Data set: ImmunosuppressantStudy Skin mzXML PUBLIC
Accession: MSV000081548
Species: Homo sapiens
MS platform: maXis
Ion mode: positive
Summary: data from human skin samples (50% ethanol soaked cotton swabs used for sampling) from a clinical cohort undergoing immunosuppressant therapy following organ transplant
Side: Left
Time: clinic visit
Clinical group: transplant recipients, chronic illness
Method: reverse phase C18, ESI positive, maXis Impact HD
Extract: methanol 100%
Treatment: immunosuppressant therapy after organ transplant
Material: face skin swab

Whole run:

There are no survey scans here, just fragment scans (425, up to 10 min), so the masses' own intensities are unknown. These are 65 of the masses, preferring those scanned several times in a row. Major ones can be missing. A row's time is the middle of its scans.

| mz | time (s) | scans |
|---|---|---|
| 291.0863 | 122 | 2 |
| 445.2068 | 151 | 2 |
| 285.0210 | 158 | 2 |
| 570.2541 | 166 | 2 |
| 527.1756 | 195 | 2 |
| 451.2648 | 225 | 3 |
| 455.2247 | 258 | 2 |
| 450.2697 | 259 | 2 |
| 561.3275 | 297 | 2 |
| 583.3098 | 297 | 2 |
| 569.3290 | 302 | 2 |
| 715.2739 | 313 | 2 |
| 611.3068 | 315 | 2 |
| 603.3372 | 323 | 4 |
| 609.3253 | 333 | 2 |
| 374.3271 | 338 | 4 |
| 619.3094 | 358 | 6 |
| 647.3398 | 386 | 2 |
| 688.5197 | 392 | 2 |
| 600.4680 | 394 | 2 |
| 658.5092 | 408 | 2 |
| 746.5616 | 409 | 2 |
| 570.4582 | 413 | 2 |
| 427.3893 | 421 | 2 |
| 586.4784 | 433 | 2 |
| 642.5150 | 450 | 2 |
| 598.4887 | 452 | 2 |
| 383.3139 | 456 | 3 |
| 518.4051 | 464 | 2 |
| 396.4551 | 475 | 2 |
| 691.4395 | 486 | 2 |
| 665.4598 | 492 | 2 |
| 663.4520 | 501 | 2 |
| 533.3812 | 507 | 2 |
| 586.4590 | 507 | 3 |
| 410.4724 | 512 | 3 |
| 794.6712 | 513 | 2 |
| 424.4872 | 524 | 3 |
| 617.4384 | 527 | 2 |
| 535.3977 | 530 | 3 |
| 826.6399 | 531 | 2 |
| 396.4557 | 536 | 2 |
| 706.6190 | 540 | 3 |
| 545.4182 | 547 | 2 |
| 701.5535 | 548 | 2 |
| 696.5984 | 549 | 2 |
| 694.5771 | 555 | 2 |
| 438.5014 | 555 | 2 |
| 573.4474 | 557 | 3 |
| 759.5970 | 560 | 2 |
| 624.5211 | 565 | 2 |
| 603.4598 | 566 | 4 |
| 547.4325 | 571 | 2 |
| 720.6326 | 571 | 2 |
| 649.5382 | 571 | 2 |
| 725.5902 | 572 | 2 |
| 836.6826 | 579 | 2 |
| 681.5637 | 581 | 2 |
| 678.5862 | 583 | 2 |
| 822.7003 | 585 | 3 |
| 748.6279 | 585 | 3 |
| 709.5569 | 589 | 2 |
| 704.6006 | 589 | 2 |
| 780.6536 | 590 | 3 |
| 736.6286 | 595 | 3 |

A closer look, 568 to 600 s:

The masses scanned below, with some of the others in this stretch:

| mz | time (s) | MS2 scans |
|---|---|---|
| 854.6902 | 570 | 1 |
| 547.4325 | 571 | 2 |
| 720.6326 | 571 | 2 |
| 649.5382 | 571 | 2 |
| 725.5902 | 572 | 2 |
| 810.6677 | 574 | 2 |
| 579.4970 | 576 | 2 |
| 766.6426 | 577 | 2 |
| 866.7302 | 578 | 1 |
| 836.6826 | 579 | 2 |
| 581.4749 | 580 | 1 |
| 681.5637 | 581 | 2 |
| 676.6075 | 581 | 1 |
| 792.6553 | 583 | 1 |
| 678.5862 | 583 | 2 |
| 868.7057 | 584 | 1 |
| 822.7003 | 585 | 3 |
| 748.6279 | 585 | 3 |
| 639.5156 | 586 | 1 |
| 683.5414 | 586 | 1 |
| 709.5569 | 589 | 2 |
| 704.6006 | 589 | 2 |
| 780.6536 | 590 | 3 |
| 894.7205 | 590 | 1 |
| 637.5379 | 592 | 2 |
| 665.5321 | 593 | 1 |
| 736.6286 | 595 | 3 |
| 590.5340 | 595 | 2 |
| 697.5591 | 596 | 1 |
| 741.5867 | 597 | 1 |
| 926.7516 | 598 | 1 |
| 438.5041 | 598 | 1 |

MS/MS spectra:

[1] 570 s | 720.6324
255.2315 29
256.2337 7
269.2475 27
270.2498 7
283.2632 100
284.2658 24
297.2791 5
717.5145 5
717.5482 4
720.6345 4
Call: Tentatively CCCCCCCCCCCCCCCC(=O)OCCOCCOCCOCCOCCOCCOCCCCCCCCCCCCC or a related isomer (C41H82O8, [M+NH4]+). (p = 0.66).
Peak formulas, by exact mass:
255.2315 = C16H31O2+
269.2475 = C17H33O2+
283.2632 = C18H35O2+
297.2791 = C19H37O2+
720.6345 = precursor

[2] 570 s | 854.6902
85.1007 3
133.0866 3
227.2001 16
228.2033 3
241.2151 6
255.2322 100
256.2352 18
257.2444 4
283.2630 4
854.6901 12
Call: Ion C46H96NO12+, likely [M+NH4]+ of C46H92O12; structure open. (p = 0.88). Class: Fatty Acyls.
Peak formulas, by exact mass:
227.2001 = C14H27O2+
241.2151 = C15H29O2+
255.2322 = C16H31O2+
283.2630 = C18H35O2+
854.6901 = precursor
Structure candidates for C46H92O12 [M+NH4]+, most likely first:
15% CCCCCCCCCCCCCC(=O)OCCOCCOCCOCCOCCOCCOCCOCCOCCOCCOCCCCCCCCCCCC (in silico)
6% CCCCCCCCCCCCCCOCCOCCOCCOCCOCCOCCOCCOCCOCCOCCOC(=O)CCCCCCCCCCC (in silico)
79% not listed

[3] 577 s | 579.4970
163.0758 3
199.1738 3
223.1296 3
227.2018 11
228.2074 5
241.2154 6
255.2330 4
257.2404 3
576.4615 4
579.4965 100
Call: Best ion formula, uncertain: C34H68NaO5+. Another ion of the same compound would help confirm this.

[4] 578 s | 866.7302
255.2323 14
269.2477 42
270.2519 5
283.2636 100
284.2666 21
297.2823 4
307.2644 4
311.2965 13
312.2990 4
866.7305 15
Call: Best ion formula, uncertain: C48H100NO11+. (p = 0.54).
Peak formulas, by exact mass:
255.2323 = C16H31O2+
269.2477 = C17H33O2+
283.2636 = C18H35O2+
307.2644 = C20H35O2+
311.2965 = C20H39O2+
866.7305 = precursor
Structure candidates for C48H96O11 [M+NH4]+, most likely first:
19% CCCCCCCCCCCCCCCC(=O)OCCOCCOCCOCCOCCOCCOCCOCCOCCOCCCCCCCCCCCCCC (in silico)
81% not listed

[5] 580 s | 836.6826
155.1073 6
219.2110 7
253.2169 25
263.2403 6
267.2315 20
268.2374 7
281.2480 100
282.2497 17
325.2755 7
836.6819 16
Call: Ion C46H94NO11+, likely [M+NH4]+ of C46H90O11; structure open. (p = 0.83).
Peak formulas, by exact mass:
155.1073 = C9H15O2+
219.2110 = C16H27+
253.2169 = C16H29O2+
267.2315 = C17H31O2+
281.2480 = C18H33O2+
325.2755 = C20H37O3+
836.6819 = precursor
Structure candidates for C46H90O11 [M+NH4]+, most likely first:
18% CCCCCCC=CCCCCCCCC(=O)OCCOCCOCCOCCOCCOCCOCCOCCOCCOCCCCCCCCCCCC (in silico)
82% not listed

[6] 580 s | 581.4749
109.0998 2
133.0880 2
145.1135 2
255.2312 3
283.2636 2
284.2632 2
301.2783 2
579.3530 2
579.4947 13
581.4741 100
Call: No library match. No formula scored well.

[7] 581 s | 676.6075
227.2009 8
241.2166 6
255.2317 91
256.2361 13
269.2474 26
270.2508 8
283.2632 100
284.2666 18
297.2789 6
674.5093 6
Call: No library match. Formula candidates: C39H82NO7+, score 0.40.

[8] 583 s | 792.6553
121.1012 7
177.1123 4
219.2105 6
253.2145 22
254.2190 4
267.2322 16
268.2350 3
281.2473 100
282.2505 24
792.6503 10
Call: Best ion formula, uncertain: C44H90NO10+. (p = 0.54).
Peak formulas, by exact mass:
121.1012 = C9H13+
219.2105 = C16H27+
267.2322 = C17H31O2+
281.2473 = C18H33O2+
792.6503 = precursor
Structure candidates for C44H86O10 [M+NH4]+, most likely first:
19% CCCCCCC=CCCCCCCCC(=O)OCCOCCOCCOCCOCCOCCOCCOCCOCCCCCCCCCCCC (in silico)
81% not listed

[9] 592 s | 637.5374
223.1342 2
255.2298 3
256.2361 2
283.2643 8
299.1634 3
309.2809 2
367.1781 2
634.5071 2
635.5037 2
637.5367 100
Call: Best ion formula, uncertain: C39H73O6+. A better scan would help confirm this.

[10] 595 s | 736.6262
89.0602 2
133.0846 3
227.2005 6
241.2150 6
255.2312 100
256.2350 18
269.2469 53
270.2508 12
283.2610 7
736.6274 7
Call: Best ion formula, uncertain: C41H86NO9+. (p = 0.58).
Peak formulas, by exact mass:
227.2005 = C14H27O2+
241.2150 = C15H29O2+
255.2312 = C16H31O2+
269.2469 = C17H33O2+
736.6274 = precursor
Structure candidates for C41H82O9 [M+NH4]+, most likely first:
16% CCCCCCCCCCCCCOCCOCCOCCOCCOCCOCCOCCOC(=O)CCCCCCCCCCCCC (in silico)
84% not listed

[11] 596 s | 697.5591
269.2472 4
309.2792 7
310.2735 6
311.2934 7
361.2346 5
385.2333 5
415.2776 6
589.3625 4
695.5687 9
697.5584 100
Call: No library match. No formula scored well.

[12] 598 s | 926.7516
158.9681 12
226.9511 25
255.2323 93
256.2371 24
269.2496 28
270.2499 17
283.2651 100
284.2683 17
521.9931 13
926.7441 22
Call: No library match. No formula scored well.

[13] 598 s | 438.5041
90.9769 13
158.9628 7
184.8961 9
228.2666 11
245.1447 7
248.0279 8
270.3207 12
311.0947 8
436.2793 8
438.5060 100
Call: Best ion formula, uncertain: C30H64N+. A better scan would help confirm this.

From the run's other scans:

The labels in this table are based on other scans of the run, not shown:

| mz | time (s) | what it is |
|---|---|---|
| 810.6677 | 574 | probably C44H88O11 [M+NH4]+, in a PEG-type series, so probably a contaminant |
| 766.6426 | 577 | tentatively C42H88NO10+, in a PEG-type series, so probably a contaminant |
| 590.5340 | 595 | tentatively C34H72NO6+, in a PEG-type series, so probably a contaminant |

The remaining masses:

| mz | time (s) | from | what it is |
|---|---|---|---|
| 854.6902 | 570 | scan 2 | probably C46H92O12 [M+NH4]+, in a PEG-type series, so probably a contaminant |
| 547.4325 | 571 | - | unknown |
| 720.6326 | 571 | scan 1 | tentatively CCCCCCCCCCCCCCCC(=O)OCCOCCOCCOCCOCCOCCOCCCCCCCCCCCCC or an isomer, C41H82O8 [M+NH4]+, usually a lab contaminant |
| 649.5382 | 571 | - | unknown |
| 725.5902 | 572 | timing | probably [M+Na]+ of the molecule that gives 720.6326 (C41H82O8), usually a lab contaminant |
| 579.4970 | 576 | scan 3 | tentatively C34H68NaO5+ |
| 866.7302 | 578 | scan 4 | tentatively C48H100NO11+ |
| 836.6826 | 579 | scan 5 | probably C46H90O11 [M+NH4]+ |
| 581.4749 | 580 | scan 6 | unknown |
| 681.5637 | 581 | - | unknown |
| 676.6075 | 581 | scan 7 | unknown |
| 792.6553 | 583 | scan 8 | tentatively C44H90NO10+ |
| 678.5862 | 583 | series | likely an ethoxylated polymer, in a series 44.026 Da apart in neutral mass |
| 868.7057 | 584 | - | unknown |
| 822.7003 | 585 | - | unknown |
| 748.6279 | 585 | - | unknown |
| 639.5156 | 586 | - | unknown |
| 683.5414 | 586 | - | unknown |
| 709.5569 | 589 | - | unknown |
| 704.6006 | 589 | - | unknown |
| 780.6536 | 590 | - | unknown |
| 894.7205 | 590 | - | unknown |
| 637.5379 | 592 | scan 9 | tentatively C39H73O6+ |
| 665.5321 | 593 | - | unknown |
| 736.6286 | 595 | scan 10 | tentatively C41H86NO9+ |
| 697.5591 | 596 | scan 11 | unknown |
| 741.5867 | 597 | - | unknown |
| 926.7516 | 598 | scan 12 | unknown |
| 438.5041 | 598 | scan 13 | tentatively C30H64N+ |

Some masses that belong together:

- At 571 s, 2 masses probably come from one molecule, tentatively CCCCCCCCCCCCCCCC(=O)OCCOCCOCCOCCOCCOCCOCCCCCCCCCCCCC or an isomer (C41H82O8), usually a lab contaminant: 720.6326 [M+NH4]+ and 725.5902 [M+Na]+.